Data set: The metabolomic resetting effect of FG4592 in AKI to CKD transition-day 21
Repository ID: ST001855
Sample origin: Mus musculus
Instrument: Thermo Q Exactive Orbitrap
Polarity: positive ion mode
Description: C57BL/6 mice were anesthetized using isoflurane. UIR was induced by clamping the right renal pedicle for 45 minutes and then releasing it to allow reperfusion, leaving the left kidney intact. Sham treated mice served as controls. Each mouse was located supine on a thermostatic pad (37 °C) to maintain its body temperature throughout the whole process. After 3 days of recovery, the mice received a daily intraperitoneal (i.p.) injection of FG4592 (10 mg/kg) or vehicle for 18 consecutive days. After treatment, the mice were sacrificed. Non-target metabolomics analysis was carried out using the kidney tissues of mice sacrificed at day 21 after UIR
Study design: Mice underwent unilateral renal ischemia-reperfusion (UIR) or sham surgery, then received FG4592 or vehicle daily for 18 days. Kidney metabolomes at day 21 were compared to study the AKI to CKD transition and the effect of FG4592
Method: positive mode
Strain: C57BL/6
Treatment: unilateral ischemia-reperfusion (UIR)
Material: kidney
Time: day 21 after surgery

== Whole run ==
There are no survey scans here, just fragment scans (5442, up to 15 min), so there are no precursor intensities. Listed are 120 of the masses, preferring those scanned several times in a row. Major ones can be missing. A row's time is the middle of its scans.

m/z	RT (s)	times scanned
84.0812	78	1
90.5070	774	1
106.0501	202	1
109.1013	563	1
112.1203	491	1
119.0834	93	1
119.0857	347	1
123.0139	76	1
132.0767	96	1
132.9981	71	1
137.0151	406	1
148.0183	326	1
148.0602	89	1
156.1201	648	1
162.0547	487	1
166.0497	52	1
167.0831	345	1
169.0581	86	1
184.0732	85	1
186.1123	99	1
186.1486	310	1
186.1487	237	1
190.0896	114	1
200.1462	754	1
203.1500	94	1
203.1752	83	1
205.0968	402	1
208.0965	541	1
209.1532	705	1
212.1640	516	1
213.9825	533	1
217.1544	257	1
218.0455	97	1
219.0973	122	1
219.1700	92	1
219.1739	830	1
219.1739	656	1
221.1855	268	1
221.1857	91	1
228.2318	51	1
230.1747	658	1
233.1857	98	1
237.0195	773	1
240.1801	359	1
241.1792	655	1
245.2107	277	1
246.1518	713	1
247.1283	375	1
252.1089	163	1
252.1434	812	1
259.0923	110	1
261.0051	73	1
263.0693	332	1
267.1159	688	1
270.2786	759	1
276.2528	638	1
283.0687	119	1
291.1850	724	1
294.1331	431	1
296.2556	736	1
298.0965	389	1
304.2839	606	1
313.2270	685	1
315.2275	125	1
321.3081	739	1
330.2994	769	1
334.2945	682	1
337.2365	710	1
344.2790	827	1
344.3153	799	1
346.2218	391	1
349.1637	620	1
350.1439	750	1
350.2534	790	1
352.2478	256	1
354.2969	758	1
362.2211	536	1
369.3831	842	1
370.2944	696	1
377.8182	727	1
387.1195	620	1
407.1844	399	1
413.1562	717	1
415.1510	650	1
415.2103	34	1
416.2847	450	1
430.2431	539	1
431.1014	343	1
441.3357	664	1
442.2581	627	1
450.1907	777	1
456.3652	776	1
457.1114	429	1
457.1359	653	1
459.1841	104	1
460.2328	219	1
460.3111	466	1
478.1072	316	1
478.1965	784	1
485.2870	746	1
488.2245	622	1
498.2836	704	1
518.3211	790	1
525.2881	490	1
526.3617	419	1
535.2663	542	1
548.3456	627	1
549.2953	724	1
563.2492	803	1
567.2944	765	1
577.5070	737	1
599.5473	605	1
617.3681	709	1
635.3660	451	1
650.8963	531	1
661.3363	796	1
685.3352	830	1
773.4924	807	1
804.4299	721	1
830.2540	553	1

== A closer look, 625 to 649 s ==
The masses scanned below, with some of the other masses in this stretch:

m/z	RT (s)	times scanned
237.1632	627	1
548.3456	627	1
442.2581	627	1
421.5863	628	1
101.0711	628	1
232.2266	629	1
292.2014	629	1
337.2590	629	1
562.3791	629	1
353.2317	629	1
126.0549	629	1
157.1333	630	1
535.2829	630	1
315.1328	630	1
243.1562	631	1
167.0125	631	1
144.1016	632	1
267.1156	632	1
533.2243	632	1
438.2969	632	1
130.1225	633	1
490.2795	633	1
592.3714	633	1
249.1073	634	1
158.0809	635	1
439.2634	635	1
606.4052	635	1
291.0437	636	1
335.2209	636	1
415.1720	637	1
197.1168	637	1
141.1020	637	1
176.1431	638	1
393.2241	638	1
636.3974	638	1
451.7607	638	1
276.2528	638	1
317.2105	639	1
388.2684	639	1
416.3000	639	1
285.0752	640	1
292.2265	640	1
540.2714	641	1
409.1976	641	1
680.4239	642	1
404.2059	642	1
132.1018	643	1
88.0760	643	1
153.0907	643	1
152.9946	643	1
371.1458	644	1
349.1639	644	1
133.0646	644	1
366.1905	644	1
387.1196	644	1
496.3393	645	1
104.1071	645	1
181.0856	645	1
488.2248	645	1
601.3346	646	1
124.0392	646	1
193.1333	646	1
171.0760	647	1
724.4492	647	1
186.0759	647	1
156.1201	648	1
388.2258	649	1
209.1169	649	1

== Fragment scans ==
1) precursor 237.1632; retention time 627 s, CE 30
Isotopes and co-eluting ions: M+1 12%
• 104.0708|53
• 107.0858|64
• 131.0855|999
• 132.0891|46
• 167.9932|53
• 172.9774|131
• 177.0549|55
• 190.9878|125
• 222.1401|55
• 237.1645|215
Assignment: Best ion formula, uncertain: C18H21+. The call may need more than this one scan. Estimated probability 0.83.
Chance of each structure:
1,1-bis(3,5-dimethylphenyl)ethanol, Cc1cc(C)cc(C(C)(O)c2cc(C)cc(C)c2)c1 as [M+H-H2O]+: 0.06
4-[1-(3,4-dimethylphenyl)ethenyl]-1,2-dimethylbenzene, C=C(c1ccc(C)c(C)c1)c1ccc(C)c(C)c1 as [M+H]+: 0.04
1-[1-(3,5-dimethylphenyl)ethenyl]-3,5-dimethylbenzene, C=C(c1cc(C)cc(C)c1)c1cc(C)cc(C)c1 as [M+H]+: 0.03
not listed: 0.87
Peak formulas, by exact mass:
107.0858 = C8H11+
131.0855 = C10H11+
237.1645 = C18H21+ precursor

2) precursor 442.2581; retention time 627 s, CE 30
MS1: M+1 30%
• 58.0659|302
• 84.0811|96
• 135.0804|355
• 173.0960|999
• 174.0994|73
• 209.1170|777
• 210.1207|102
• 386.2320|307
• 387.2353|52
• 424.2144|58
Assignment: Best ion formula, uncertain: C26H36NO5+. Estimated probability 0.79.
Peak formulas, by exact mass:
58.0659 = C3H8N+
84.0811 = C5H10N+
135.0804 = C9H11O+
173.0960 = C12H13O+
209.1170 = C12H17O3+

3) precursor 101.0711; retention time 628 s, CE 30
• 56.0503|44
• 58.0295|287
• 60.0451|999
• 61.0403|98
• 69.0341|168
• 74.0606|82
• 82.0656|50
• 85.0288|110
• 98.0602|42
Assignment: Ion formula C4H9N2O+; adduct and structure open. Estimated probability 0.99.
Peak formulas, by exact mass:
56.0503 = C3H6N+ (CH3NO lost)
58.0295 = C2H4NO+ (C2H5N lost)
60.0451 = C2H6NO+ (C2H3N lost)
74.0606 = C3H8NO+ (HCN lost)

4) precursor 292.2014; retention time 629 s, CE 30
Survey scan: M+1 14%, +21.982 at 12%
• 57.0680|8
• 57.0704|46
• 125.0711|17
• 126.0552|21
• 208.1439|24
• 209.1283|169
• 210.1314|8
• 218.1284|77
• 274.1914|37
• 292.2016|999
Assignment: Likely formula C16H25N3O2 ([M+H]+, ion C16H26N3O2+). Estimated probability 0.97.
Peak formulas, by exact mass:
57.0704 = C4H9+
125.0711 = C6H9N2O+
126.0552 = C6H8NO2+
209.1283 = C11H17N2O2+ (C5H9N lost)
218.1284 = C12H16N3O+ (C4H10O lost)
274.1914 = C16H24N3O+ (H2O lost)
292.2016 = C16H26N3O2+ precursor

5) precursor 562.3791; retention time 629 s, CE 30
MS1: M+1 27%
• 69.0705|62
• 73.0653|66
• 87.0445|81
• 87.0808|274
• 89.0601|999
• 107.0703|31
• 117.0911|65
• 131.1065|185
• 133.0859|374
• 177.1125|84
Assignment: Likely formula C25H52O12 ([M+NH4]+, ion C25H56NO12+). Estimated probability 0.98.
Chance of each structure for C25H52O12 [M+NH4]+:
CCCOCCOCCOCCOCCOCCOCCOCCOCCOCCOCCOCCO: 0.43
CC(C)OCCOCCOCCOCCOCCOCCOCCOCCOCCOCCOCCO: 0.24
not listed: 0.33
Peak formulas, by exact mass:
69.0705 = C5H9+
73.0653 = C4H9O+
87.0445 = C4H7O2+
87.0808 = C5H11O+
89.0601 = C4H9O2+
117.0911 = C6H13O2+
131.1065 = C7H15O2+
133.0859 = C6H13O3+
177.1125 = C8H17O4+

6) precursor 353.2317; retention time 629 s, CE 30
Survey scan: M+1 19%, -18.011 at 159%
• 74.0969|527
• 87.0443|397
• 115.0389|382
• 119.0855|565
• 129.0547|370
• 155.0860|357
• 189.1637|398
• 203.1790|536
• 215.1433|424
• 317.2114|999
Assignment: Ion formula C20H33O5+; adduct and structure open. Estimated probability 0.96.
Chance of each structure for C20H32O5 [M+H]+:
PGI2, CCCCCC(O)C=CC1C(O)CC2OC(=CCCCC(=O)O)CC21: 0.39
15-keto Prostaglandin E1, CCCCCC(=O)C=CC1C(O)CC(=O)C1CCCCCCC(=O)O: 0.04
not listed: 0.57
Peak formulas, by exact mass:
87.0443 = C4H7O2+
115.0389 = C5H7O3+
119.0855 = C9H11+
129.0547 = C6H9O3+
155.0860 = C12H11+
189.1637 = C14H21+
203.1790 = C15H23+
317.2114 = C20H29O3+ (2 H2O lost)

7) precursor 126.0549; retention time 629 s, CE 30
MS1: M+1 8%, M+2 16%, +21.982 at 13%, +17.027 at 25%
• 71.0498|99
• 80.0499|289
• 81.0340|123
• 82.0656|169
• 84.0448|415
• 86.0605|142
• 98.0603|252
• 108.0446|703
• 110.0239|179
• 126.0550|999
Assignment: Ion formula C6H8NO2+; adduct and structure open. Estimated probability 1.00.
Peak formulas, by exact mass:
71.0498 = C4H7O+ (C2HNO lost)
80.0499 = C5H6N+ (CH2O2 lost)
81.0340 = C5H5O+ (CH3NO lost)
82.0656 = C5H8N+ (CO2 lost)
84.0448 = C4H6NO+ (C2H2O lost)
98.0603 = C5H8NO+ (CO lost)
108.0446 = C6H6NO+ (H2O lost)
110.0239 = C5H4NO2+ (CH4 lost)
126.0550 = C6H8NO2+ precursor

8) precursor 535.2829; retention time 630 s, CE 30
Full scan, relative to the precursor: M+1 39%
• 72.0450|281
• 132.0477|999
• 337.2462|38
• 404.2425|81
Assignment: Fragments with one fitting formula: 72.0450 C3H6NO+. Ranked ion formulas (unconfirmed): C28H43N2O6S+ 0.37. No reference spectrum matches.

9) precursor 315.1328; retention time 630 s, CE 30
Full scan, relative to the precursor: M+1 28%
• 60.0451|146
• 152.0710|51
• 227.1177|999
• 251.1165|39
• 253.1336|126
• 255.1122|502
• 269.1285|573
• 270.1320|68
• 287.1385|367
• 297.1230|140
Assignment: Likely formula C17H18N2O4 ([M+H]+, ion C17H19N2O4+). Estimated probability 0.80.
Chance of each structure for C17H18N2O4 [M+H]+:
C=CC1=C(C)C(=O)NC1=Cc1[nH]c(C=O)c(CCC(=O)O)c1C: 0.27
C=CC1=C(C)C(=Cc2[nH]c(C=O)c(CCC(=O)O)c2C)NC1=O: 0.06
not listed: 0.67
Peak formulas, by exact mass:
60.0451 = C2H6NO+
152.0710 = C8H10NO2+
227.1177 = C14H15N2O+ (C3H4O3 lost)
253.1336 = C16H17N2O+ (CH2O3 lost)
269.1285 = C16H17N2O2+ (CH2O2 lost)

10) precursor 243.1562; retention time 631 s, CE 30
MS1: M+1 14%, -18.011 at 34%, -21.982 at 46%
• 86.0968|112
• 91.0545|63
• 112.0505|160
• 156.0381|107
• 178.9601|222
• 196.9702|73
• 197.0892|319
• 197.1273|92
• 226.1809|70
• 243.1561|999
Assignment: Fragments with one fitting formula: 112.0505 C4H6N3O+. No formula scored well. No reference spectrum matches.

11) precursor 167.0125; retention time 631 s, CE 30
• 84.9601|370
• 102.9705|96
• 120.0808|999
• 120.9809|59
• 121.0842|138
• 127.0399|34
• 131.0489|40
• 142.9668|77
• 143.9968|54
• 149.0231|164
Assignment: No formula scored well. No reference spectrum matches. The spectrum may be mixed.

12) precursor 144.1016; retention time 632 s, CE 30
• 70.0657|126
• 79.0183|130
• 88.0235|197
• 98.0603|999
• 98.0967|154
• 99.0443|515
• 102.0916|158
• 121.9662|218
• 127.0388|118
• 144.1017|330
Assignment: Ion formula C7H14NO2+; adduct and structure open. Estimated probability 0.99.
Peak formulas, by exact mass:
70.0657 = C4H8N+ (C3H6O2 lost)
79.0183 = C5H3O+
98.0603 = C5H8NO+ (C2H6O lost)
98.0967 = C6H12N+ (CH2O2 lost)
99.0443 = C5H7O2+ (C2H7N lost)
102.0916 = C5H12NO+ (C2H2O lost)
144.1017 = C7H14NO2+ precursor

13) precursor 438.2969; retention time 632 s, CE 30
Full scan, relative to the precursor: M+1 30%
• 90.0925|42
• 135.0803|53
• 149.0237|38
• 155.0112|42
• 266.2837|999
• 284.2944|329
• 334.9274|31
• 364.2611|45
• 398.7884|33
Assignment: Ion formula C21H45NO6P+; adduct and structure open.

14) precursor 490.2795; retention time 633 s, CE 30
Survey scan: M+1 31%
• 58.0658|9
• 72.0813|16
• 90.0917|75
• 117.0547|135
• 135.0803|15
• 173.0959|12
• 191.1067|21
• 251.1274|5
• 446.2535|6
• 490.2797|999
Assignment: Level 4: C27H40NO7+.
Peak formulas, by exact mass:
117.0547 = C5H9O3+
135.0803 = C9H11O+
173.0959 = C12H13O+
191.1067 = C12H15O2+
446.2535 = C25H36NO6+ (C2H4O lost)
490.2797 = C27H40NO7+ precursor

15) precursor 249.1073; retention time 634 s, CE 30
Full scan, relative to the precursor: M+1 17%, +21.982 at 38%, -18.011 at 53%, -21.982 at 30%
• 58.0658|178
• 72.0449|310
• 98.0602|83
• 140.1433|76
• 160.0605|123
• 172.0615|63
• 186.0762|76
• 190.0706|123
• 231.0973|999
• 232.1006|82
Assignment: Likely formula C9H16N2O6 ([M+H]+, ion C9H17N2O6+). Estimated probability 0.85.
Peak formulas, by exact mass:
58.0658 = C3H8N+
72.0449 = C3H6NO+
98.0602 = C5H8NO+
160.0605 = C6H10NO4+ (C3H7NO2 lost)
172.0615 = C7H10NO4+ (C2H7NO2 lost)
186.0762 = C8H12NO4+ (CH5NO2 lost)
190.0706 = C7H12NO5+ (C2H5NO lost)
231.0973 = C9H15N2O5+ (H2O lost)

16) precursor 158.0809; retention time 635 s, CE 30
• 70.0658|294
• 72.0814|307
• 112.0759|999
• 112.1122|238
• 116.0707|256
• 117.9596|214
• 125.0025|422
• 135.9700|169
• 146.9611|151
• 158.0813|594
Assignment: Ion formula C7H12NO3+; adduct and structure open. Estimated probability 1.00. Class: Carboxylic acids and derivatives.
Chance of each structure for C7H11NO3 [M+H]+:
N-acetylproline, CC(=O)N1CCCC1C(=O)O: 0.21
not listed: 0.79
Peak formulas, by exact mass:
70.0658 = C4H8N+ (C3H4O3 lost)
72.0814 = C4H10N+ (C3H2O3 lost)
112.0759 = C6H10NO+ (CH2O2 lost)
116.0707 = C5H10NO2+ (C2H2O lost)
158.0813 = C7H12NO3+ precursor

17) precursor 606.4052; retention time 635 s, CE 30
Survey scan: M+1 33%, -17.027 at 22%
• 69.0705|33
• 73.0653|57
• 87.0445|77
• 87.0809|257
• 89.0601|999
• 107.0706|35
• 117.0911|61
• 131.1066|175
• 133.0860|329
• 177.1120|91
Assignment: Likely formula C27H56O13 ([M+NH4]+, ion C27H60NO13+). Estimated probability 0.98.
Chance of each structure for C27H56O13 [M+NH4]+:
CCCOCCOCCOCCOCCOCCOCCOCCOCCOCCOCCOCCOCCO: 0.28
CC(C)OCCOCCOCCOCCOCCOCCOCCOCCOCCOCCOCCOCCO: 0.24
not listed: 0.48
Peak formulas, by exact mass:
73.0653 = C4H9O+
87.0445 = C4H7O2+
87.0809 = C5H11O+
89.0601 = C4H9O2+
117.0911 = C6H13O2+
131.1066 = C7H15O2+
133.0860 = C6H13O3+
177.1120 = C8H17O4+

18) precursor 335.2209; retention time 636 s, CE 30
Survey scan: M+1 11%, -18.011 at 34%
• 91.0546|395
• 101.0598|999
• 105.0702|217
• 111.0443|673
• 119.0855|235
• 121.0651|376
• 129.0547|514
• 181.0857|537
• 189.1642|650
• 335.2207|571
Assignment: Ion formula C20H31O4+; adduct and structure open. Estimated probability 1.00.
Peak formulas, by exact mass:
91.0546 = C7H7+
101.0598 = C5H9O2+
105.0702 = C8H9+
111.0443 = C6H7O2+
119.0855 = C9H11+
121.0651 = C8H9O+
129.0547 = C6H9O3+
181.0857 = C10H13O3+
189.1642 = C14H21+
335.2207 = C20H31O4+ precursor

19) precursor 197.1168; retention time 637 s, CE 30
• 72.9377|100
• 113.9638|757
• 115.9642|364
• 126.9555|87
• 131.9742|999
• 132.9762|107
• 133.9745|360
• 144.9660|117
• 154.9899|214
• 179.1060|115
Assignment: Likely formula C11H16O3 ([M+H]+, ion C11H17O3+). Much of the strong signal is not assigned to this ion. The spectrum may be mixed.

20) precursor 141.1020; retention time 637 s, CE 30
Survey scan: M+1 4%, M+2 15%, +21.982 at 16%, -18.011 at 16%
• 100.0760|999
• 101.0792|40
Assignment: Ion formula C7H13N2O+; adduct and structure open. Estimated probability 1.00.
Peak formulas, by exact mass:
100.0760 = C5H10NO+ (C2H3N lost)

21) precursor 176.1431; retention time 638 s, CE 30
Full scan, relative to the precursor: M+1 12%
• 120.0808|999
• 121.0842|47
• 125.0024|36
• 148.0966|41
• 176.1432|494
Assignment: Ion formula C12H18N+; adduct and structure open. Estimated probability 1.00.
Peak formulas, by exact mass:
120.0808 = C8H10N+ (C4H8 lost)
176.1432 = C12H18N+ precursor

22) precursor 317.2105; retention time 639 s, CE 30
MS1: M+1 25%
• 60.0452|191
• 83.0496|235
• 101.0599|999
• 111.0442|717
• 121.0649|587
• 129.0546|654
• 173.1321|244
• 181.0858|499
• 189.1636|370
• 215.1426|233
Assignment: Ion formula C20H29O3+; adduct and structure open. Estimated probability 1.00.
Peak formulas, by exact mass:
83.0496 = C5H7O+
101.0599 = C5H9O2+
111.0442 = C6H7O2+
121.0649 = C8H9O+
129.0546 = C6H9O3+
173.1321 = C13H17+
181.0858 = C10H13O3+
189.1636 = C14H21+
215.1426 = C15H19O+

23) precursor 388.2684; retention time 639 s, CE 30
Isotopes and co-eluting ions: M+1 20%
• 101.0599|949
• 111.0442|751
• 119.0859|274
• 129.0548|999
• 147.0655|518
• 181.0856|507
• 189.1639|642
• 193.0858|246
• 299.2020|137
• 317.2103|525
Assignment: Likely formula C20H34O6 ([M+NH4]+, ion C20H38NO6+). Estimated probability 0.98.
Chance of each structure for C20H34O6 [M+NH4]+:
6-keto-PGF1a, CCCCCC(O)C=CC1C(O)CC(O)C1CC(=O)CCCCC(=O)O: 0.26
not listed: 0.74
Peak formulas, by exact mass:
101.0599 = C5H9O2+
111.0442 = C6H7O2+
119.0859 = C9H11+
129.0548 = C6H9O3+
147.0655 = C6H11O4+
181.0856 = C10H13O3+
189.1639 = C14H21+
193.0858 = C11H13O3+
299.2020 = C20H27O2+

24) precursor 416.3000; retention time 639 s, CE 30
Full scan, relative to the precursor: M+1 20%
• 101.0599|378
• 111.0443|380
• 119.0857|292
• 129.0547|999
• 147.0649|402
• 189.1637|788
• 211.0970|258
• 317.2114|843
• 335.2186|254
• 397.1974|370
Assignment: Ranked ion formulas (unconfirmed): C22H42NO6+ 0.64. Under C22H42NO6+: assigned product ions: 317.2114 C20H29O3+, 211.0970 C11H15O4+, 189.1637 C14H21+, 147.0649 C6H11O4+, 129.0547 C6H9O3+, 119.0857 C9H11+, 111.0443 C6H7O2+, 101.0599 C5H9O2+. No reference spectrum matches.

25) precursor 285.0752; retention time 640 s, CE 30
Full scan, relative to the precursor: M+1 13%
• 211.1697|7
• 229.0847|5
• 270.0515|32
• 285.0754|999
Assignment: Best ion formula, uncertain: C16H13O5+. This scan alone may not settle the call.

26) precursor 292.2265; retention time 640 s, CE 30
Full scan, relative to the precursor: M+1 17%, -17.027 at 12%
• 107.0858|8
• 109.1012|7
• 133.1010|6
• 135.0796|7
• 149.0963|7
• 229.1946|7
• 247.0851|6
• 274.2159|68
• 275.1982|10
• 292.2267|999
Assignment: Ion formula C18H30NO2+; adduct and structure open.

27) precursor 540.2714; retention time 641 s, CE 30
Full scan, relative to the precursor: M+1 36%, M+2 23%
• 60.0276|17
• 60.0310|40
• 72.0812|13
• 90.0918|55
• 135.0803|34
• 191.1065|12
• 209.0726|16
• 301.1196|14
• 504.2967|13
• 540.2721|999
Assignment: Losses from the precursor: HCl to 504.2967. Fragments with one fitting formula: 135.0803 C9H11O+, 90.0918 C4H12NO+, 72.0812 C4H10N+. No formula scored well. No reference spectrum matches.

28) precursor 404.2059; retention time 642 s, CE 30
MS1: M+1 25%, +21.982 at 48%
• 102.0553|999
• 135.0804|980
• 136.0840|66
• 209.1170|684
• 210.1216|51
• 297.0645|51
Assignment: Likely formula C22H29NO6 ([M+H]+, ion C22H30NO6+). Estimated probability 0.95.
Peak formulas, by exact mass:
102.0553 = C4H8NO2+
135.0804 = C9H11O+
209.1170 = C12H17O3+

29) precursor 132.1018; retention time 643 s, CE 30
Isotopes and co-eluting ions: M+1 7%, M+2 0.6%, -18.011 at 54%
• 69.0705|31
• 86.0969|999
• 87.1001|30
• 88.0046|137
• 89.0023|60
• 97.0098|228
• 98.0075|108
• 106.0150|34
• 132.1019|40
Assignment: Likely formula C6H13NO2 ([M+H]+, ion C6H14NO2+). Estimated probability 0.99.
Chance of each structure for C6H13NO2 [M+H]+:
Leucine, CC(C)CC(N)C(=O)O: 0.13
Isoleucine, CCC(C)C(N)C(=O)O: 0.06
Norleucine, CCCCC(N)C(=O)O: 0.04
not listed: 0.77
Peak formulas, by exact mass:
86.0969 = C5H12N+ (CH2O2 lost)
132.1019 = C6H14NO2+ precursor

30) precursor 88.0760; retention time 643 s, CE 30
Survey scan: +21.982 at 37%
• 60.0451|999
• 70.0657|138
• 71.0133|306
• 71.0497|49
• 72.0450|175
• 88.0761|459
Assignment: Likely formula C4H9NO ([M+H]+, ion C4H10NO+). Estimated probability 0.77.
Chance of each structure for C4H9NO [M+H]+:
N-ethylacetamide, CCNC(C)=O: 0.37
Butyramide, CCCC(N)=O: 0.08
not listed: 0.55
Peak formulas, by exact mass:
60.0451 = C2H6NO+ (C2H4 lost)
70.0657 = C4H8N+ (H2O lost)
71.0497 = C4H7O+ (NH3 lost)
72.0450 = C3H6NO+ (CH4 lost)
88.0761 = C4H10NO+ precursor

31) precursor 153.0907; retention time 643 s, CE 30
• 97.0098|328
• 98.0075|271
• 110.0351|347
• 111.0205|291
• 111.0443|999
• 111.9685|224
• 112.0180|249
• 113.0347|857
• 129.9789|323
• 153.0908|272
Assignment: Likely formula C9H12O2 ([M+H]+, ion C9H13O2+). The spectrum may be mixed.

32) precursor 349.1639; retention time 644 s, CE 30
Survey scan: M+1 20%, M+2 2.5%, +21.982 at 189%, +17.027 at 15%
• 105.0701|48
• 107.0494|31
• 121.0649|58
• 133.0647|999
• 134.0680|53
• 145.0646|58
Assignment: [M+H]+ of C19H24O6; probably Bisphenol F Bis(2,3-dihydroxypropyl) Ether, OCC(O)COc1ccc(Cc2ccc(OCC(O)CO)cc2)cc1 or a near isomer. Estimated probability 0.78.
Chance of each structure for C19H24O6 [M+H]+:
Bisphenol F Bis(2,3-dihydroxypropyl) Ether, OCC(O)COc1ccc(Cc2ccc(OCC(O)CO)cc2)cc1: 0.47
OC(COCOCC(O)COc1ccccc1)COc1ccccc1: 0.18
OCC(O)COc1ccccc1Cc1ccccc1OCC(O)CO: 0.03
not listed: 0.32
Peak formulas, by exact mass:
105.0701 = C8H9+
121.0649 = C8H9O+
133.0647 = C9H9O+
145.0646 = C10H9O+

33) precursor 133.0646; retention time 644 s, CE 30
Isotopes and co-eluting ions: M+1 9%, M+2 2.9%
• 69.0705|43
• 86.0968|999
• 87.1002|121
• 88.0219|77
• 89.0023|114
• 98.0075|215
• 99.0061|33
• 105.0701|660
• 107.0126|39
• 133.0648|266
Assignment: Losses from the precursor: CO to 105.0701. Fragments with one fitting formula: 105.0701 C8H9+, 86.0968 C5H12N+. Possible markers: 86.0968 (leucine or isoleucine immonium). No formula scored well. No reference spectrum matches.

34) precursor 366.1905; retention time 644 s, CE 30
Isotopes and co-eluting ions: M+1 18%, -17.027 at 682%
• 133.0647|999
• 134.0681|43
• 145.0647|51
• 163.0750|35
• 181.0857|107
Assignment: Appears at about the same time as scan 32, and together they fit one molecule, C19H24O6, as [M+H]+ there and [M+NH4]+ here. The ion is then C19H28NO6+.
Chance of each structure for C19H24O6 [M+NH4]+:
Bisphenol F Bis(2,3-dihydroxypropyl) Ether, OCC(O)COc1ccc(Cc2ccc(OCC(O)CO)cc2)cc1: 0.47
OC(COCOCC(O)COc1ccccc1)COc1ccccc1: 0.14
OCC(O)COc1ccccc1Cc1ccccc1OCC(O)CO: 0.04
not listed: 0.35
Peak formulas, by exact mass:
133.0647 = C9H9O+
145.0647 = C10H9O+
181.0857 = C10H13O3+

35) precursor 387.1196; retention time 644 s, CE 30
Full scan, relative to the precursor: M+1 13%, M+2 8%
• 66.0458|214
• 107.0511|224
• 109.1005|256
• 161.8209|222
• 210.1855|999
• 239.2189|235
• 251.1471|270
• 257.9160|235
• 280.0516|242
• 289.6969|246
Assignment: Comes out with scan 32, and the two masses fit one molecule, C19H24O6, as [M+H]+ there and [M+K]+ here. That would make the ion C19H24KO6+.

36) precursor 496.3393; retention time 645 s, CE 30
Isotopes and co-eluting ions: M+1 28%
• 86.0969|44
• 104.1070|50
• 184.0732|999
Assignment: Ion formula C24H51NO7P+; adduct and structure open. Estimated probability 0.99.
Peak formulas, by exact mass:
86.0969 = C5H12N+
104.1070 = C5H14NO+
184.0732 = C5H15NO4P+

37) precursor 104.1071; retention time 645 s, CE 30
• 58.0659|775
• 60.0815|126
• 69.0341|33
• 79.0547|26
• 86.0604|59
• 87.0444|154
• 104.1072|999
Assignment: Choline, C[N+](C)(C)CCO; C5H14NO, [M]+. No standard was run. Estimated probability 0.91. Class: Organonitrogen compounds. This scan alone may not settle the call. The spectrum may be mixed.
Chance of each structure for C5H14NO [M]+:
Choline, C[N+](C)(C)CCO: 0.91
not listed: 0.09
Peak formulas, by exact mass:
58.0659 = C3H8N+ dimethyliminium
60.0815 = C3H10N+ protonated trimethylamine
104.1072 = C5H14NO+ precursor

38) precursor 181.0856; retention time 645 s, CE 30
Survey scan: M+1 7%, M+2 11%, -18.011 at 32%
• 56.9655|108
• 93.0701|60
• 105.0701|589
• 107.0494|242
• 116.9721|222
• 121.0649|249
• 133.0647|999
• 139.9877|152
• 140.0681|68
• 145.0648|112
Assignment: Likely formula C10H12O3 ([M+H]+, ion C10H13O3+). Estimated probability 0.77.
Peak formulas, by exact mass:
93.0701 = C7H9+ (C3H4O3 lost)
105.0701 = C8H9+ (C2H4O3 lost)
107.0494 = C7H7O+ (C3H6O2 lost)
121.0649 = C8H9O+ (C2H4O2 lost)
133.0647 = C9H9O+ (CH4O2 lost)
145.0648 = C10H9O+ (2 H2O lost)

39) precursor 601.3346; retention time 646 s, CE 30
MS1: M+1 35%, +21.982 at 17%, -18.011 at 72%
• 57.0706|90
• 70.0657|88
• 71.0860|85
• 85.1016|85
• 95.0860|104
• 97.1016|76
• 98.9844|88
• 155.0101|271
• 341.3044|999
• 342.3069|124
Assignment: Ion formula C27H54O12P+; adduct and structure open.

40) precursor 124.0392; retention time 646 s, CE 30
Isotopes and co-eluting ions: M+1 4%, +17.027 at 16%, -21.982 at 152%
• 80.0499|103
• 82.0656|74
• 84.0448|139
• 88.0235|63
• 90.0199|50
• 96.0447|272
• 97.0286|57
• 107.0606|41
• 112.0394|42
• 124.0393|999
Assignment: Ion formula C6H6NO2+; adduct and structure open. Estimated probability 1.00.
Peak formulas, by exact mass:
80.0499 = C5H6N+ (CO2 lost)
96.0447 = C5H6NO+ (CO lost)
97.0286 = C5H5O2+ (HCN lost)
124.0393 = C6H6NO2+ precursor

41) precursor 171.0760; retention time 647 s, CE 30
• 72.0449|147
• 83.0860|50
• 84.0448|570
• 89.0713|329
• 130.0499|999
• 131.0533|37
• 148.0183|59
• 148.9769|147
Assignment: [M+H-H2O]+ of C7H12N2O4; best candidate, uncertain: Aceglutamide, CC(=O)NC(CCC(N)=O)C(=O)O. Estimated probability 0.55. The spectrum may be mixed.
Chance of each structure for C7H12N2O4 [M+H-H2O]+:
Aceglutamide, CC(=O)NC(CCC(N)=O)C(=O)O: 0.55
not listed: 0.45
Peak formulas, by exact mass:
72.0449 = C3H6NO+ (C4H5NO2 lost)
83.0860 = C6H11+ (CN2O3 lost)
84.0448 = C4H6NO+ (C3H5NO2 lost)
89.0713 = C3H9N2O+ (C4H2O2 lost)
130.0499 = C5H8NO3+ (C2H3N lost)

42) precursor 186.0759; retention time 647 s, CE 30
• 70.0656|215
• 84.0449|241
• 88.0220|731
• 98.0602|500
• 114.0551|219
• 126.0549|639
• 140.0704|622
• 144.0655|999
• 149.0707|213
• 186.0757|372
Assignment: Ion formula C8H12NO4+; adduct and structure open. Estimated probability 0.99.
Peak formulas, by exact mass:
70.0656 = C4H8N+
84.0449 = C4H6NO+
98.0602 = C5H8NO+ (C3H4O3 lost)
114.0551 = C5H8NO2+ (C3H4O2 lost)
126.0549 = C6H8NO2+ (C2H4O2 lost)
140.0704 = C7H10NO2+ (CH2O2 lost)
144.0655 = C6H10NO3+ (C2H2O lost)
186.0757 = C8H12NO4+ precursor

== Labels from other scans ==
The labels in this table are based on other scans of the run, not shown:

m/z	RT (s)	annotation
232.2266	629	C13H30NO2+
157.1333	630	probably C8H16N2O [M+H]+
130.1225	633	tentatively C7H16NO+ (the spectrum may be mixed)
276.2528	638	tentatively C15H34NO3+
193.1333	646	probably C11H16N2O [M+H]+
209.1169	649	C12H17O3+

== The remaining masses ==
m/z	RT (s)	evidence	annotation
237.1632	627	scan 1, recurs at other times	tentatively C18H21+ (perhaps background, or a peak's tail)
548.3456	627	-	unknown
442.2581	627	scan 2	tentatively C26H36NO5+
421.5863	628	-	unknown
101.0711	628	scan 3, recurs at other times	C4H9N2O+ (perhaps background, or a peak's tail)
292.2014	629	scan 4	probably C16H25N3O2 [M+H]+
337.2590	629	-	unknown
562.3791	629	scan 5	probably C25H52O12 [M+NH4]+
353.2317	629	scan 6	C20H33O5+
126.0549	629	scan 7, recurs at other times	C6H8NO2+ (perhaps background, or a peak's tail)
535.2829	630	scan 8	unknown
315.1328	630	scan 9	probably C17H18N2O4 [M+H]+
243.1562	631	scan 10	unknown
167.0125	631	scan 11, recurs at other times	unknown (perhaps background, or a peak's tail)
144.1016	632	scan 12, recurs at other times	C7H14NO2+ (perhaps background, or a peak's tail)
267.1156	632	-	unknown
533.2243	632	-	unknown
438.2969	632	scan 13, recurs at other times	probably C21H45NO6P+ (perhaps background, or a peak's tail)
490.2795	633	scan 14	C27H40NO7+
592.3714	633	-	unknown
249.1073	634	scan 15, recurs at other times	probably C9H16N2O6 [M+H]+ (perhaps background, or a peak's tail)
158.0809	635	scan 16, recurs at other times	C7H12NO3+ (perhaps background, or a peak's tail)
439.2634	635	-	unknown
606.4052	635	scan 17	probably C27H56O13 [M+NH4]+
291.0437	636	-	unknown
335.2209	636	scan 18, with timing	probably [M+H-2H2O]+ of the molecule that gives 388.2684 (C20H34O6)
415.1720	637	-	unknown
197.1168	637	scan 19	probably C11H16O3 [M+H]+ (the spectrum may be mixed)
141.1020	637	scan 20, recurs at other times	C7H13N2O+ (perhaps background, or a peak's tail)
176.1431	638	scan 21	C12H18N+
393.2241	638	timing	probably [M+Na]+ of the molecule that gives 388.2684 (C20H34O6)
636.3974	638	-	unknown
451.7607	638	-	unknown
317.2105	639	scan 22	C20H29O3+
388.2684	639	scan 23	probably C20H34O6 [M+NH4]+
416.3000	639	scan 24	unknown
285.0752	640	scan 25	tentatively C16H13O5+
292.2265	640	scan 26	probably C18H30NO2+
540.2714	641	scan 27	unknown
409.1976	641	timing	probably [M+K]+ of the molecule that gives 388.2684 (C20H34O6)
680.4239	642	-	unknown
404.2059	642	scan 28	probably C22H29NO6 [M+H]+
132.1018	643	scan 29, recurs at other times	probably C6H13NO2 [M+H]+ (perhaps background, or a peak's tail)
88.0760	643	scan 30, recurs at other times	probably C4H9NO [M+H]+ (perhaps background, or a peak's tail)
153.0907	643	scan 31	probably C9H12O2 [M+H]+ (the spectrum may be mixed)
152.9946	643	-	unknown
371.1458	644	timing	probably [M+Na]+ of the molecule that gives 349.1639 (likely Bisphenol F Bis(2,3-dihydroxypropyl) Ether or an isomer)
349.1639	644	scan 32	likely Bisphenol F Bis(2,3-dihydroxypropyl) Ether or an isomer, C19H24O6 [M+H]+
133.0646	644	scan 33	unknown
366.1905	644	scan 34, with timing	probably [M+NH4]+ of the molecule that gives 349.1639 (likely Bisphenol F Bis(2,3-dihydroxypropyl) Ether or an isomer)
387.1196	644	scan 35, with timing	probably [M+K]+ of the molecule that gives 349.1639 (likely Bisphenol F Bis(2,3-dihydroxypropyl) Ether or an isomer)
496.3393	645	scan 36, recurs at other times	C24H51NO7P+ (perhaps background, or a peak's tail)
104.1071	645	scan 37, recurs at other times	likely Choline, C5H14NO [M]+ (the spectrum may be mixed) (perhaps background, or a peak's tail)
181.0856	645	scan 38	probably C10H12O3 [M+H]+
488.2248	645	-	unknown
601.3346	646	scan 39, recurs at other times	probably C27H54O12P+ (perhaps background, or a peak's tail)
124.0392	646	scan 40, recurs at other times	C6H6NO2+ (perhaps background, or a peak's tail)
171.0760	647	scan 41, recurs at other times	tentatively Aceglutamide, C7H12N2O4 [M+H-H2O]+ (the spectrum may be mixed) (perhaps background, or a peak's tail)
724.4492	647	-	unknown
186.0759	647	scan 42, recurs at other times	C8H12NO4+ (perhaps background, or a peak's tail)
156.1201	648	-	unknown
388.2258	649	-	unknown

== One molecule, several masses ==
- At 639 s, 4 masses probably come from one molecule, C20H34O6: 388.2684 [M+NH4]+, 393.2241 [M+Na]+, 409.1976 [M+K]+ and 335.2209 [M+H-2H2O]+.
- At 644 s, 4 masses probably come from one molecule, likely Bisphenol F Bis(2,3-dihydroxypropyl) Ether or an isomer (C19H24O6): 349.1639 [M+H]+, 371.1458 [M+Na]+, 366.1905 [M+NH4]+ and 387.1196 [M+K]+.